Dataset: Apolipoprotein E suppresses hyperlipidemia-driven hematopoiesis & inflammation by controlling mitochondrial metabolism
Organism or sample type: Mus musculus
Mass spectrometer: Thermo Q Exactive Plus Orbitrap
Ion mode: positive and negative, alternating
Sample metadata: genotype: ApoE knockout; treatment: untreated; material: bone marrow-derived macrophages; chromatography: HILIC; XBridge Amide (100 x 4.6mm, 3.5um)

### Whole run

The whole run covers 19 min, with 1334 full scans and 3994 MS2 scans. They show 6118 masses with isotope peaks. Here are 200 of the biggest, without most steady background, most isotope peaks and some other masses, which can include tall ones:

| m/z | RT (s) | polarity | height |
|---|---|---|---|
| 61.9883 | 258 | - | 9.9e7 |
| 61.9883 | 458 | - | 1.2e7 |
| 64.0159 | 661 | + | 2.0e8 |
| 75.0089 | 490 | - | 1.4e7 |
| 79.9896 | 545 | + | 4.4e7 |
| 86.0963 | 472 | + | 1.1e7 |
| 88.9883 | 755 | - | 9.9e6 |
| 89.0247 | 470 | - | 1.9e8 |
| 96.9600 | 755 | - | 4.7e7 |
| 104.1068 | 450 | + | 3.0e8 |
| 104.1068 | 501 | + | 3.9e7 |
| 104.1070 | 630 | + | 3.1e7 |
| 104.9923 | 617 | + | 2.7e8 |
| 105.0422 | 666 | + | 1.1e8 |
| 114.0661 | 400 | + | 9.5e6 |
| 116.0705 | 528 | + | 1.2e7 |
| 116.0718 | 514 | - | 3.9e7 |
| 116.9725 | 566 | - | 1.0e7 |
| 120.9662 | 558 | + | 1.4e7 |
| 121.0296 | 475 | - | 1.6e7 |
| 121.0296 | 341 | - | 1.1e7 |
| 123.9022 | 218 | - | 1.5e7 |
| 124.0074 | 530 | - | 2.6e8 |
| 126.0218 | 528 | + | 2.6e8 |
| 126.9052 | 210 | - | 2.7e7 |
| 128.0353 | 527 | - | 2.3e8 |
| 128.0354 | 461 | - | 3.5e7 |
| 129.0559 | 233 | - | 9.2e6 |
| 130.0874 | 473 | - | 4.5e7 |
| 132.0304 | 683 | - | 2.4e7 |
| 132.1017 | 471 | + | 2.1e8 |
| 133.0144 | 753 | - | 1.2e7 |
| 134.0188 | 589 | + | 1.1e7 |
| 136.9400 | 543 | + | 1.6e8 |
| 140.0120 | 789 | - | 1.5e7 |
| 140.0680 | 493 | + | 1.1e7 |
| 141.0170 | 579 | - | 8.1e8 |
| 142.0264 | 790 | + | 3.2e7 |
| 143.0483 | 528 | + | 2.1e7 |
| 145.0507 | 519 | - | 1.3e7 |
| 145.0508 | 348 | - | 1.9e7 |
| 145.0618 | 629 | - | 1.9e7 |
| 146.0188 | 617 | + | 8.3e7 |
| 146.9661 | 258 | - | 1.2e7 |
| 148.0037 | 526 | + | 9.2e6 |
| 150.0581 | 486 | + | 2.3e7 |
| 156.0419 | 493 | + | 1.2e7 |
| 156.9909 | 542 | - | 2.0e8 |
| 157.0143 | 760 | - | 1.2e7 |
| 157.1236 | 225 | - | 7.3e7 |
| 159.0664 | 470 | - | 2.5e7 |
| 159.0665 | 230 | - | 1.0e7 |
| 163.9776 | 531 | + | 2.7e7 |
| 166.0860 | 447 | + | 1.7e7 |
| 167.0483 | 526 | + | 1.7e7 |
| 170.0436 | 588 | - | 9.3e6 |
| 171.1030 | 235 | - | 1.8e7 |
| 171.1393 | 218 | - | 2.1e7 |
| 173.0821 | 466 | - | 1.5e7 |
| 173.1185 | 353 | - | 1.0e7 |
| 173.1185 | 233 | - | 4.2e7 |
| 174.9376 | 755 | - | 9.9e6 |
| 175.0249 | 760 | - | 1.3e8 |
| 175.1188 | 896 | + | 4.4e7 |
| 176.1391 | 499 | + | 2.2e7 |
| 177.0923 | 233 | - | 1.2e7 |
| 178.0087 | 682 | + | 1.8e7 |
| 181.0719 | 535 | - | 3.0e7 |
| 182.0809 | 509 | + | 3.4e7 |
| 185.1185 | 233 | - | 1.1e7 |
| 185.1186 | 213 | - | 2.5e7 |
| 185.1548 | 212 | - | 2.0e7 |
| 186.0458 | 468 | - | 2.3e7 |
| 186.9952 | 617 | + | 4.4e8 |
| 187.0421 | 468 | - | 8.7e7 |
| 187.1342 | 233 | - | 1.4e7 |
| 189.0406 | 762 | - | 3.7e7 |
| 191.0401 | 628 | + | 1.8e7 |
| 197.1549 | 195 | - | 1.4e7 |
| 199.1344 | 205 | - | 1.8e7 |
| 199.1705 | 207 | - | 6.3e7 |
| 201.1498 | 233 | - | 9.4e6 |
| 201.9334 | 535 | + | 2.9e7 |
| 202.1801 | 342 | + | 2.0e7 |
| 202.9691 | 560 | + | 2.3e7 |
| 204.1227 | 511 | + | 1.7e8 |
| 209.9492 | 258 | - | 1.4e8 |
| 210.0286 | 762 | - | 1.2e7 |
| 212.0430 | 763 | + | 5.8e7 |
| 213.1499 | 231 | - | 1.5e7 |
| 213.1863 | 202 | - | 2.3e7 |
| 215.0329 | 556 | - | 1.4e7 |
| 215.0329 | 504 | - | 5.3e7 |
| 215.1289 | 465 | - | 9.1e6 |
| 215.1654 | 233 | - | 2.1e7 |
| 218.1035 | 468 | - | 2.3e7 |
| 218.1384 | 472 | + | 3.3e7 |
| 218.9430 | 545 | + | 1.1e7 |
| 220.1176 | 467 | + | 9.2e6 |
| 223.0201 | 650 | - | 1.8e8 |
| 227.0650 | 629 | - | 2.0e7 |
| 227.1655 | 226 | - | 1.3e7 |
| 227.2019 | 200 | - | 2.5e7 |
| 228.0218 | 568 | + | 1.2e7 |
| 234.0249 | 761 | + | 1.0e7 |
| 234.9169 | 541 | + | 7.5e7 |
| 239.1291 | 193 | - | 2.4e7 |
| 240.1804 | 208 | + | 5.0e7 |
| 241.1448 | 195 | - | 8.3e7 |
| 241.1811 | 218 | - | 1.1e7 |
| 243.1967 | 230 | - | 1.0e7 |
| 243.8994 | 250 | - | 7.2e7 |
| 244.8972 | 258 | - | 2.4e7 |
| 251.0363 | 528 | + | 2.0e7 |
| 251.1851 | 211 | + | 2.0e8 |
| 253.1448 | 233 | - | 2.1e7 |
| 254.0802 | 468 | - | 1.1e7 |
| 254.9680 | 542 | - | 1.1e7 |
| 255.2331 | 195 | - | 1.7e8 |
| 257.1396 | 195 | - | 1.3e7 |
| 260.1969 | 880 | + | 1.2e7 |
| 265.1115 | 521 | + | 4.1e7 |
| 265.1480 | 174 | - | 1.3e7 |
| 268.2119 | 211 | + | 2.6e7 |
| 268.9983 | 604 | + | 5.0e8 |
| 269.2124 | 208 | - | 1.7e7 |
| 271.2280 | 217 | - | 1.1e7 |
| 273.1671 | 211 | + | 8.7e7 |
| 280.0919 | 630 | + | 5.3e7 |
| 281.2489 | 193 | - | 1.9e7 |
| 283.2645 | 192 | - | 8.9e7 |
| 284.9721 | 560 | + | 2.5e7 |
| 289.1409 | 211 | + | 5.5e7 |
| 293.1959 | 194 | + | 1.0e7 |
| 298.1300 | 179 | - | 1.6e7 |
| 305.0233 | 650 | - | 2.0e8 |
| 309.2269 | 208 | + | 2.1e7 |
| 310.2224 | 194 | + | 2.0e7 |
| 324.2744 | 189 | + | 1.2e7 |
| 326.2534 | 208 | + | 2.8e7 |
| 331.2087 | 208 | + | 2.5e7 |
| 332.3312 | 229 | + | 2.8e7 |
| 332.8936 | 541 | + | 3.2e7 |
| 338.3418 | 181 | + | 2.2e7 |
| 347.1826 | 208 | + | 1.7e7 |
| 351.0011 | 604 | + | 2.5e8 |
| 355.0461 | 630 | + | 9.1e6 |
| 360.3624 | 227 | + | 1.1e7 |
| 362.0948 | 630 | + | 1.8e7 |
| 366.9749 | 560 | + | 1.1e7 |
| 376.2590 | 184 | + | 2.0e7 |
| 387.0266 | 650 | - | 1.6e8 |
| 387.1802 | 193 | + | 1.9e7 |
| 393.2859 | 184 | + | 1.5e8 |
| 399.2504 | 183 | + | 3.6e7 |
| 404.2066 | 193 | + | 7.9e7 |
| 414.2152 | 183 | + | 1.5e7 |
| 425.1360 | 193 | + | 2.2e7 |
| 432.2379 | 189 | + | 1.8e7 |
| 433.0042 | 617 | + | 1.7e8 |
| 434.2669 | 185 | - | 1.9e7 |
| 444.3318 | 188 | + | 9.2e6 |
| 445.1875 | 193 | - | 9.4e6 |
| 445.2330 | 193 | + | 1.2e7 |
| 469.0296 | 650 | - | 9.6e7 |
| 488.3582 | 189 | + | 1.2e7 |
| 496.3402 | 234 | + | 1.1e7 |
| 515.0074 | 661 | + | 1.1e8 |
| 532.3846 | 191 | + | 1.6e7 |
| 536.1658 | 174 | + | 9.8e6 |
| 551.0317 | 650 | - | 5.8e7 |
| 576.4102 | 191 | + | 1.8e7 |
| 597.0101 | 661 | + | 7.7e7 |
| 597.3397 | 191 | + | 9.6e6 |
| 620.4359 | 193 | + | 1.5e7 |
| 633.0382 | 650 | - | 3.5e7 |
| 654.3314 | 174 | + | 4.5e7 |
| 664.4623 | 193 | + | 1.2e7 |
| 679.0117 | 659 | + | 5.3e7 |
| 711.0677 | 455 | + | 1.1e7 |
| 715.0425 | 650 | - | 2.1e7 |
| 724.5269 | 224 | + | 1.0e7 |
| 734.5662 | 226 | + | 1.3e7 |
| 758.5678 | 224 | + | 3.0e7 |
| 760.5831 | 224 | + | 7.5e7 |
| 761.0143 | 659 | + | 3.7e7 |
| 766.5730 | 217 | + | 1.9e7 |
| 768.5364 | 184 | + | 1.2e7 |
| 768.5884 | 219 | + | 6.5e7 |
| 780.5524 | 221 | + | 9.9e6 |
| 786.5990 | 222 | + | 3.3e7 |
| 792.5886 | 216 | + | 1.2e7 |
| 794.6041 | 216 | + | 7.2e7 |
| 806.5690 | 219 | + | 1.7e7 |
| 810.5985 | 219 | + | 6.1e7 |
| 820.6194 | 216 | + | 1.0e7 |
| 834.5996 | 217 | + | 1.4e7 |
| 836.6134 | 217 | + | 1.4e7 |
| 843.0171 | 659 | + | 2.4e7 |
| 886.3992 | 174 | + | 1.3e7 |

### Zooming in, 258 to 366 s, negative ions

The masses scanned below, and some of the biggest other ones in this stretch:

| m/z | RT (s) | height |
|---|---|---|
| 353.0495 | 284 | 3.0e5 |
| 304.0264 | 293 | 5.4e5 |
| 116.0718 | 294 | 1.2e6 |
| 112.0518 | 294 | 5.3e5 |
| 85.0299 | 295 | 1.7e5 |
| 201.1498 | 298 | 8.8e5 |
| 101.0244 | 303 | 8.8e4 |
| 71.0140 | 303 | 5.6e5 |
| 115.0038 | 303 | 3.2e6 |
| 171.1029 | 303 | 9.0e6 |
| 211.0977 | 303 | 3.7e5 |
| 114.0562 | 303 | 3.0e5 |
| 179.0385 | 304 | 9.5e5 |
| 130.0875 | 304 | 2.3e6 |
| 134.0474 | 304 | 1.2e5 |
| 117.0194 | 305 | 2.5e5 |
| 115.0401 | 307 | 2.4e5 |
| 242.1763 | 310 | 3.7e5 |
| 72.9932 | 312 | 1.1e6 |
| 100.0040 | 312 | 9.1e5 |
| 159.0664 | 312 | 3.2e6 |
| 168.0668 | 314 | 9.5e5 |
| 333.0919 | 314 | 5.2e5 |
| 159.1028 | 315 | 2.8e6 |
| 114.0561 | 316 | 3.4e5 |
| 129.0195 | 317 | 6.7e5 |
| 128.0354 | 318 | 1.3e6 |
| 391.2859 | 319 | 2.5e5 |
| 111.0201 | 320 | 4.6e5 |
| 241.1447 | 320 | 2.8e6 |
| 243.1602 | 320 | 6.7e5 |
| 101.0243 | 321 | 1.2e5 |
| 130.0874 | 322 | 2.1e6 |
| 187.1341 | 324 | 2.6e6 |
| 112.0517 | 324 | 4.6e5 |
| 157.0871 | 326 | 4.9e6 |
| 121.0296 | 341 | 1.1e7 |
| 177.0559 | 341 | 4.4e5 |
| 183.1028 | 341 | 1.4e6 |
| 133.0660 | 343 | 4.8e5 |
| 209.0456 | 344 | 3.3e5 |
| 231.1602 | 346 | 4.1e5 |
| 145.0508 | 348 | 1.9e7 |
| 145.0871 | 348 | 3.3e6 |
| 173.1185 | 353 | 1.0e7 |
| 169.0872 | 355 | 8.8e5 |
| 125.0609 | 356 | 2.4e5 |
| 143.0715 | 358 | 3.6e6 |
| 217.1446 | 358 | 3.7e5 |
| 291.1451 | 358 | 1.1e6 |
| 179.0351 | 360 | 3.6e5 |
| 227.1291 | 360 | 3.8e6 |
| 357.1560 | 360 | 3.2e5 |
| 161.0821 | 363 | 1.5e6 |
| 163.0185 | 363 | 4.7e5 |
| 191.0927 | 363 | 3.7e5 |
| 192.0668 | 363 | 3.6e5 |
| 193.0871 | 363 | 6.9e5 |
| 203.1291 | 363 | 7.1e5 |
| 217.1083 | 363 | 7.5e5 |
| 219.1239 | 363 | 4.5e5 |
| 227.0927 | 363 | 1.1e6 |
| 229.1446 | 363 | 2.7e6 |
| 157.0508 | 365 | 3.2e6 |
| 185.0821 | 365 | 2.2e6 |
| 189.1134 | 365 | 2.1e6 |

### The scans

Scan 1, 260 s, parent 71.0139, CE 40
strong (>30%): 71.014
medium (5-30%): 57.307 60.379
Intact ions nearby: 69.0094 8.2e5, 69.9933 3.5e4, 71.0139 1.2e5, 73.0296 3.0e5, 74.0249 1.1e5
The ion is C3H3O2-. Possibly formed in the source.

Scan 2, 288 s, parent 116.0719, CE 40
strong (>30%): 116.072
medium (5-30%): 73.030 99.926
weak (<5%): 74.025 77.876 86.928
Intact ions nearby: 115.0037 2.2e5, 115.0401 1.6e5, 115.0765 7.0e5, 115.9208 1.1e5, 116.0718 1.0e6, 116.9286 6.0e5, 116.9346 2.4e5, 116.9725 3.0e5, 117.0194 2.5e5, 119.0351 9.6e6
The ion is C5H10NO2-.

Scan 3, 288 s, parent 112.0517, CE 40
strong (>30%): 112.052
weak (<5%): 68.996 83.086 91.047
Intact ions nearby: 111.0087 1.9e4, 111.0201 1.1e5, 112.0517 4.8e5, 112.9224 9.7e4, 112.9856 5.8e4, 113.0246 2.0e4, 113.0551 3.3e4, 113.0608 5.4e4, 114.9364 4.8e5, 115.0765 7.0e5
The ion is C4H6N3O-.

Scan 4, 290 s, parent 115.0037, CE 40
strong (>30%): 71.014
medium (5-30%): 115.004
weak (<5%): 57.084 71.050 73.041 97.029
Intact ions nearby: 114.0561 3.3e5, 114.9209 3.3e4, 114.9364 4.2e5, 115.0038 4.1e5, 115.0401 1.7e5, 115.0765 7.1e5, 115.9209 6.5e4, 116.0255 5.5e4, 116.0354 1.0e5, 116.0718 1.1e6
C4H3O4-; most likely C4H4O4 as [M-H]-. No structure assigned. (p = 0.96).
Assigned peaks:
- m/z 71.014 C3H3O2-
- m/z 115.004 precursor
Chance of each structure for C4H4O4 [M-H]-:
- Fumaric acid, O=C(O)C=CC(=O)O (0.08)
- 3-hydroxy-4-oxobut-2-enoic acid, O=CC(O)=CC(=O)O (0.04)
- other (0.88)

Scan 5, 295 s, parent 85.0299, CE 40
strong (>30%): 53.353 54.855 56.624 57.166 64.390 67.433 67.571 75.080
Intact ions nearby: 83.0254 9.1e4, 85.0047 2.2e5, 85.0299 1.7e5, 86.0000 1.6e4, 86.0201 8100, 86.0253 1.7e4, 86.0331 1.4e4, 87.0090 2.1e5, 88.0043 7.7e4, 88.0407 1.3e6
Tentative composition C4H5O2-. This ion alone may not settle the call. Some main peaks are unassigned, so the spectrum may be mixed. The spectrum may be mixed.

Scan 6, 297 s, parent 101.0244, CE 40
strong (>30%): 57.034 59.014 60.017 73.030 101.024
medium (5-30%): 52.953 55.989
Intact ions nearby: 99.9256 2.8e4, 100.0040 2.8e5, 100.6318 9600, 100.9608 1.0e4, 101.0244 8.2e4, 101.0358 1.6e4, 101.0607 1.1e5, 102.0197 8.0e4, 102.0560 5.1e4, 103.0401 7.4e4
The ion is C4H5O3-. (p = 1.00).
Assigned peaks:
- m/z 57.034 C3H5O-
- m/z 59.014 C2H3O2-
- m/z 73.030 C3H5O2-
- m/z 101.024 precursor

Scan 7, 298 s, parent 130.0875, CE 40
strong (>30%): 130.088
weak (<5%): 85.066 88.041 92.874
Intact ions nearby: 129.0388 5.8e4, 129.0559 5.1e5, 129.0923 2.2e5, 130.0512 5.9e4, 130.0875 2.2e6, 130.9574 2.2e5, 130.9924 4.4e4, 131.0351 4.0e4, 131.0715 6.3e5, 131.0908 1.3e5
The ion is C6H12NO2-. (p = 0.99).
Assigned peaks:
- m/z 85.066 C5H9O-
- m/z 88.041 C3H6NO2-
- m/z 130.088 precursor

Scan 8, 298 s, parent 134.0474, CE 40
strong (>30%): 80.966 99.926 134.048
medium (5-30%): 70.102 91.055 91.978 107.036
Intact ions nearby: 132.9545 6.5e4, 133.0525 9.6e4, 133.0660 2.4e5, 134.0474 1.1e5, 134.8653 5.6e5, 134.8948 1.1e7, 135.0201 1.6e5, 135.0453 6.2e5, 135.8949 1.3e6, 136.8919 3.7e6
Tentative composition C5H4N5-. Some main peaks are unassigned, so the spectrum may be mixed.

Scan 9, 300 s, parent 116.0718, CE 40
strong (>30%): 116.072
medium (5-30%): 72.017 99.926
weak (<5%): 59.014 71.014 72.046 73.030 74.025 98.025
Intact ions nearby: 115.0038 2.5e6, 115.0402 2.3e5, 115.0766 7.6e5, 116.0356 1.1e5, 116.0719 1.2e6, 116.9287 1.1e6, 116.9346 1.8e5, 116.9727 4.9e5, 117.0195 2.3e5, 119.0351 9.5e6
The ion is C5H10NO2-.

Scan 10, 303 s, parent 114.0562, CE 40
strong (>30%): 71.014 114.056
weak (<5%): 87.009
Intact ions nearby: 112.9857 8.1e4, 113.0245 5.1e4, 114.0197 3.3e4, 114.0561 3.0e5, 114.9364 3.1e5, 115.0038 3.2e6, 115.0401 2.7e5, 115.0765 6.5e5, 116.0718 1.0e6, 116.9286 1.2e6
C5H8NO2-; most likely C5H9NO2 as [M-H]-. No structure assigned. (p = 0.99).
Assigned peaks:
- m/z 71.014 C3H3O2-
- m/z 114.056 precursor
Chance of each structure for C5H9NO2 [M-H]-:
- 3-aminocyclobutane-1-carboxylic acid, NC1CC(C(=O)O)C1 (0.12)
- 4-methylazetidine-2-carboxylic acid, CC1CC(C(=O)O)N1 (0.05)
- 1-methylazetidine-2-carboxylic acid, CN1CCC1C(=O)O (0.04)
- 2-aminocyclobutane-1-carboxylic acid, NC1CCC1C(=O)O (0.04)
- other (0.75)

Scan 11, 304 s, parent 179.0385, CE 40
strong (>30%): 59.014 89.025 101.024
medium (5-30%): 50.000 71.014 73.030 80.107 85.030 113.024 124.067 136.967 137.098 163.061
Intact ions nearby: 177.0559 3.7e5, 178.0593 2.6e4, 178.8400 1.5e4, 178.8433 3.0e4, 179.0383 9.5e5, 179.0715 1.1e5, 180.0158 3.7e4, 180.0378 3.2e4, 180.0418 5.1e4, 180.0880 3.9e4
C6H11O4S-; most likely C6H12O4S as [M-H]-. No structure assigned. (p = 0.85). Likely class: Organooxygen compounds.
Assigned peaks:
- m/z 59.014 C2H3O2-
- m/z 71.014 C3H3O2-
- m/z 73.030 C3H5O2-
- m/z 85.030 C4H5O2-
- m/z 89.025 C3H5O3-
- m/z 101.024 C4H5O3-
- m/z 113.024 C5H5O3-
Chance of each structure for C6H12O4S [M-H]-:
- S5-methyl-5-thio-ribose, CSCC1OC(O)C(O)C1O (0.22)
- 2-(hydroxymethyl)-5-methylsulfanyloxolane-3,4-diol, CSC1OC(CO)C(O)C1O (0.12)
- 2-(hydroxymethyl)-5-sulfanyloxane-3,4-diol, OCC1OCC(S)C(O)C1O (0.03)
- 2-(sulfanylmethyl)oxane-3,4,5-triol, OC1COC(CS)C(O)C1O (in silico) (0.03)
- other (0.60)

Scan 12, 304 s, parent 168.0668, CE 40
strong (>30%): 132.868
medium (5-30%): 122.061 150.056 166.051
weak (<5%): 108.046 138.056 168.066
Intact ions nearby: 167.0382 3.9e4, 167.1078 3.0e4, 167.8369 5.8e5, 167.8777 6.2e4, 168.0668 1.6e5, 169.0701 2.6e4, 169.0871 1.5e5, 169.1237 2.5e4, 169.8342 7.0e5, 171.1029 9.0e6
The ion is C8H10NO3-. Some main peaks are unassigned, so the spectrum may be mixed. The spectrum may be mixed.

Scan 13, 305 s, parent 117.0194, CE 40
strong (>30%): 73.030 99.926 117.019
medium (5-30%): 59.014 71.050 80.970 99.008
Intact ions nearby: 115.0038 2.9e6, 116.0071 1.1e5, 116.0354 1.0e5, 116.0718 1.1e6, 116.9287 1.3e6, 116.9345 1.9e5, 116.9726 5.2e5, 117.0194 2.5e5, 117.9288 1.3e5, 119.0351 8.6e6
The ion is C4H5O4-. (p = 1.00) The spectrum may be mixed.
Assigned peaks:
- m/z 59.014 C2H3O2-
- m/z 73.030 C3H5O2-
- m/z 99.008 C4H3O3-
- m/z 117.019 precursor

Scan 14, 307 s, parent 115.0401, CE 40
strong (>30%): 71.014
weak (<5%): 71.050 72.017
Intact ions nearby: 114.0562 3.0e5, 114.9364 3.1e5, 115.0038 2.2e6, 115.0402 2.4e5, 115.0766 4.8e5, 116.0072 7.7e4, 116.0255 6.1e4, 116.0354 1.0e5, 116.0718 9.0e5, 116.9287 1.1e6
C5H7O3-; most likely C5H8O3 as [M-H]-. No structure assigned. (p = 0.98).
Assigned peaks:
- m/z 71.014 C3H3O2-
Chance of each structure for C5H8O3 [M-H]-:
- 3-ethenoxypropanoic acid, C=COCCC(=O)O (0.06)
- 3-hydroxycyclobutane-1-carboxylic acid, O=C(O)C1CC(O)C1 (0.05)
- 4-methyloxetane-2-carboxylic acid, CC1CC(C(=O)O)O1 (0.04)
- 3-hydroxy-2-methylidenebutanoic acid, C=C(C(=O)O)C(C)O (0.03)
- other (0.82)

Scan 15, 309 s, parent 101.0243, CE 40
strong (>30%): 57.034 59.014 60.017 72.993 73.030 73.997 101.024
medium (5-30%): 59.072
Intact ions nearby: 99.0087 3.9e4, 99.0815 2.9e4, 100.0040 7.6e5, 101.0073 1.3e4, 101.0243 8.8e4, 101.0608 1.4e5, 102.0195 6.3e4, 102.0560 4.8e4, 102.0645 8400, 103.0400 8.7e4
The ion is C4H5O3-. (p = 0.97) The spectrum may be mixed.
Assigned peaks:
- m/z 57.034 C3H5O-
- m/z 59.014 C2H3O2-
- m/z 72.993 C2HO3-
- m/z 73.030 C3H5O2-
- m/z 101.024 precursor

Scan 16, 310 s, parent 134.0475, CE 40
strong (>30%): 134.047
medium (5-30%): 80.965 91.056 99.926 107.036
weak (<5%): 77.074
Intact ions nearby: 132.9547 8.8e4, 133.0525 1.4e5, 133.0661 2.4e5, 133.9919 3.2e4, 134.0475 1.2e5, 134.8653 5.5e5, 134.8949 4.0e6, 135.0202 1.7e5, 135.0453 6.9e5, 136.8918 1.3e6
Tentative composition C5H4N5-.

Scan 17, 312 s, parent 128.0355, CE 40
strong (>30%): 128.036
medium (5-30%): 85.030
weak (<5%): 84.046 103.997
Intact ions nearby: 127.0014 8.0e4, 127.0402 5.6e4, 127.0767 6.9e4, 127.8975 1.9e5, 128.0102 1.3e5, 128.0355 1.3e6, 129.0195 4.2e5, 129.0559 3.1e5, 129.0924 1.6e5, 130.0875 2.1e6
The ion is C5H6NO3-. (p = 1.00).
Assigned peaks:
- m/z 84.046 C4H6NO-
- m/z 85.030 C4H5O2-
- m/z 128.036 precursor

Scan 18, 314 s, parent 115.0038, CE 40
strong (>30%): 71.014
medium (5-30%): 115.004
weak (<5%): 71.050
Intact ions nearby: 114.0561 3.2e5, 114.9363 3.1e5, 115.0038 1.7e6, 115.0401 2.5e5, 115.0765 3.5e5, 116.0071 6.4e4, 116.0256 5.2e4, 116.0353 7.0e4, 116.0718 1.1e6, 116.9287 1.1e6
C4H3O4-; most likely C4H4O4 as [M-H]-. No structure assigned. (p = 0.89).
Assigned peaks:
- m/z 71.014 C3H3O2-
- m/z 115.004 precursor
Chance of each structure for C4H4O4 [M-H]-:
- Fumaric acid, O=C(O)C=CC(=O)O (0.41)
- 3-hydroxy-4-oxobut-2-enoic acid, O=CC(O)=CC(=O)O (0.06)
- 2-oxooxetane-3-carboxylic acid, O=C(O)C1COC1=O (0.05)
- other (0.48)

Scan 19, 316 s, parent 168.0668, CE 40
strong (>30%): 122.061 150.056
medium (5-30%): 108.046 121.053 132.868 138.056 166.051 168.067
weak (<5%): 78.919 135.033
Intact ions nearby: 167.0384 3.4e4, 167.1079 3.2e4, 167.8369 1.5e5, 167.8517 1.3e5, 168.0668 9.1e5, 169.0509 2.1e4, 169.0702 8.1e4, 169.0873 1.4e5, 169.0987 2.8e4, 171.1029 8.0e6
C8H11NO3, seen as [M-H]-. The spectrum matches pyridoxine, Cc1ncc(CO)c(CO)c1O (MSI level 2).
Assigned peaks:
- m/z 108.046 C6H6NO-
- m/z 122.061 C7H8NO-
- m/z 138.056 C7H8NO2-
- m/z 150.056 C8H8NO2-
- m/z 168.067 precursor

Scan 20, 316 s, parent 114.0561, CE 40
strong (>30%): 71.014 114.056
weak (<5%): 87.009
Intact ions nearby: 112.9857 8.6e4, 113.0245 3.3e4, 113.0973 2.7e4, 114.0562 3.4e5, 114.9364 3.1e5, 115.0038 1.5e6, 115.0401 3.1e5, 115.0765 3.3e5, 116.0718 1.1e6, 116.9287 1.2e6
C5H8NO2-; most likely C5H9NO2 as [M-H]-. No structure assigned. (p = 0.88).
Assigned peaks:
- m/z 71.014 C3H3O2-
- m/z 114.056 precursor

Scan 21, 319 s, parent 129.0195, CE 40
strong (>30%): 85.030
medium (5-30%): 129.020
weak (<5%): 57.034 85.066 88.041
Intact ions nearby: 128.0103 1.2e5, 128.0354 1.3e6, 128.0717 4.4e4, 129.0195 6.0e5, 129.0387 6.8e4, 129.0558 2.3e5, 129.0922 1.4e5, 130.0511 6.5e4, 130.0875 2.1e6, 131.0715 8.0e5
C5H5O4-; most likely C5H6O4 as [M-H]-. No structure assigned. (p = 0.99).
Assigned peaks:
- m/z 85.030 C4H5O2-
- m/z 129.020 precursor
Chance of each structure for C5H6O4 [M-H]-:
- Itaconic acid, C=C(CC(=O)O)C(=O)O (0.20)
- 3-hydroxy-4-oxopent-2-enoic acid, CC(=O)C(O)=CC(=O)O (0.04)
- other (0.76)

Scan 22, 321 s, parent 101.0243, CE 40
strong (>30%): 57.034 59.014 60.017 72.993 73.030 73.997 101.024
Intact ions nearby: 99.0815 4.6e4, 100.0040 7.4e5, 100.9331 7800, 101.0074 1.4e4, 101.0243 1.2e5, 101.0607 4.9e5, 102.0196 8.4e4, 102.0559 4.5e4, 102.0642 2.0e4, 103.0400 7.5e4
The ion is C4H5O3-. (p = 0.97) The spectrum may be mixed.
Assigned peaks:
- m/z 57.034 C3H5O-
- m/z 59.014 C2H3O2-
- m/z 72.993 C2HO3-
- m/z 73.030 C3H5O2-
- m/z 101.024 precursor

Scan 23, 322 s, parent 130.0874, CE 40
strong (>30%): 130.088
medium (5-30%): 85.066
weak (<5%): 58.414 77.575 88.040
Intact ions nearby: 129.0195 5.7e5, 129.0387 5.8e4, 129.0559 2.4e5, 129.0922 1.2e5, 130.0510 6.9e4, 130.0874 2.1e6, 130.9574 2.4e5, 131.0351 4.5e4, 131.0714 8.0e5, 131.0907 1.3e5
The ion is C6H12NO2-. (p = 1.00).
Assigned peaks:
- m/z 85.066 C5H9O-
- m/z 88.040 C3H6NO2-
- m/z 130.088 precursor

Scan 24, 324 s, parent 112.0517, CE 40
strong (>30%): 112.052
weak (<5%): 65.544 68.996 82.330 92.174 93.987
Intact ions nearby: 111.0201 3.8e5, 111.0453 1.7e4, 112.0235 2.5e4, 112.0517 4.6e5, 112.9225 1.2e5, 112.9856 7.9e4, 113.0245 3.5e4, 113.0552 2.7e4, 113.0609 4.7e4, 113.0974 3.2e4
Tentative composition C4H6N3O-. This scan alone may not settle the call.

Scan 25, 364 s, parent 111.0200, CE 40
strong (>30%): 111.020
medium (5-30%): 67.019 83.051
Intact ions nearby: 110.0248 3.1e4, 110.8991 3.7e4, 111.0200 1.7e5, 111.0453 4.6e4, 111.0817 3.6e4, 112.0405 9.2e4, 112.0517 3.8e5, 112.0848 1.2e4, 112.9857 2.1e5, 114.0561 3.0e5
The ion is C4H3N2O2-.

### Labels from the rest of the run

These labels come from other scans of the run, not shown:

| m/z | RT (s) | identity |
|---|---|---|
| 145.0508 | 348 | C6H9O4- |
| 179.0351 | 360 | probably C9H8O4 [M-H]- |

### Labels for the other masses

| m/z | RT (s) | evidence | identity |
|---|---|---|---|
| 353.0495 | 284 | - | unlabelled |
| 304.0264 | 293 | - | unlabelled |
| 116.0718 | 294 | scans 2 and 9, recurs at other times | probably C5H10NO2- (perhaps background, or a peak's tail) |
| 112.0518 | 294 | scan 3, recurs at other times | probably C4H6N3O- (perhaps background, or a peak's tail) |
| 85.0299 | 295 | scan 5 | tentatively C4H5O2- (the spectrum may be mixed) |
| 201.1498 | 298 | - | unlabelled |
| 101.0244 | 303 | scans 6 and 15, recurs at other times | C4H5O3- (perhaps background, or a peak's tail) |
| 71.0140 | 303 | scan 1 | probably C3H3O2- |
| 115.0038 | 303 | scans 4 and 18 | probably C4H4O4 [M-H]- |
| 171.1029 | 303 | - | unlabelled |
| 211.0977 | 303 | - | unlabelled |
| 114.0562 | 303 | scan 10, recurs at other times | probably C5H9NO2 [M-H]- (perhaps background, or a peak's tail) |
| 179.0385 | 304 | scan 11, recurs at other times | probably C6H12O4S [M-H]- (perhaps background, or a peak's tail) |
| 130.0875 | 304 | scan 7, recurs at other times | C6H12NO2- (perhaps background, or a peak's tail) |
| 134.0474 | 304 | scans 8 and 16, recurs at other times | tentatively C5H4N5- (the spectrum may be mixed) (perhaps background, or a peak's tail) |
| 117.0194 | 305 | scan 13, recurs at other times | C4H5O4- (the spectrum may be mixed) (perhaps background, or a peak's tail) |
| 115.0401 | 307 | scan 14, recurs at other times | probably C5H8O3 [M-H]- (perhaps background, or a peak's tail) |
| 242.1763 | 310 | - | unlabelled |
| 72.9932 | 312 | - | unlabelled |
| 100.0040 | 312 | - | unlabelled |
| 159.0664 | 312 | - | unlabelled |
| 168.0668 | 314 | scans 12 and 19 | putatively pyridoxine, C8H11NO3 [M-H]- |
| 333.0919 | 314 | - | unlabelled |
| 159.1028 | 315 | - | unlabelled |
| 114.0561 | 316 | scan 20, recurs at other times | probably C5H9NO2 [M-H]- (perhaps background, or a peak's tail) |
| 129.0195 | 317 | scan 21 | probably C5H6O4 [M-H]- |
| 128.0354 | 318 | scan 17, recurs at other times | C5H6NO3- (perhaps background, or a peak's tail) |
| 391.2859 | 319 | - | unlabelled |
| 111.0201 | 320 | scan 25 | probably C4H3N2O2- |
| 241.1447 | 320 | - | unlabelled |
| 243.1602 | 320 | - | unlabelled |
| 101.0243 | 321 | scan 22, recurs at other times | C4H5O3- (the spectrum may be mixed) (perhaps background, or a peak's tail) |
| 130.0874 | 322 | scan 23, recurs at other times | C6H12NO2- (perhaps background, or a peak's tail) |
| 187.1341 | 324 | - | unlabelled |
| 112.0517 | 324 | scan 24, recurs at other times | tentatively C4H6N3O- (perhaps background, or a peak's tail) |
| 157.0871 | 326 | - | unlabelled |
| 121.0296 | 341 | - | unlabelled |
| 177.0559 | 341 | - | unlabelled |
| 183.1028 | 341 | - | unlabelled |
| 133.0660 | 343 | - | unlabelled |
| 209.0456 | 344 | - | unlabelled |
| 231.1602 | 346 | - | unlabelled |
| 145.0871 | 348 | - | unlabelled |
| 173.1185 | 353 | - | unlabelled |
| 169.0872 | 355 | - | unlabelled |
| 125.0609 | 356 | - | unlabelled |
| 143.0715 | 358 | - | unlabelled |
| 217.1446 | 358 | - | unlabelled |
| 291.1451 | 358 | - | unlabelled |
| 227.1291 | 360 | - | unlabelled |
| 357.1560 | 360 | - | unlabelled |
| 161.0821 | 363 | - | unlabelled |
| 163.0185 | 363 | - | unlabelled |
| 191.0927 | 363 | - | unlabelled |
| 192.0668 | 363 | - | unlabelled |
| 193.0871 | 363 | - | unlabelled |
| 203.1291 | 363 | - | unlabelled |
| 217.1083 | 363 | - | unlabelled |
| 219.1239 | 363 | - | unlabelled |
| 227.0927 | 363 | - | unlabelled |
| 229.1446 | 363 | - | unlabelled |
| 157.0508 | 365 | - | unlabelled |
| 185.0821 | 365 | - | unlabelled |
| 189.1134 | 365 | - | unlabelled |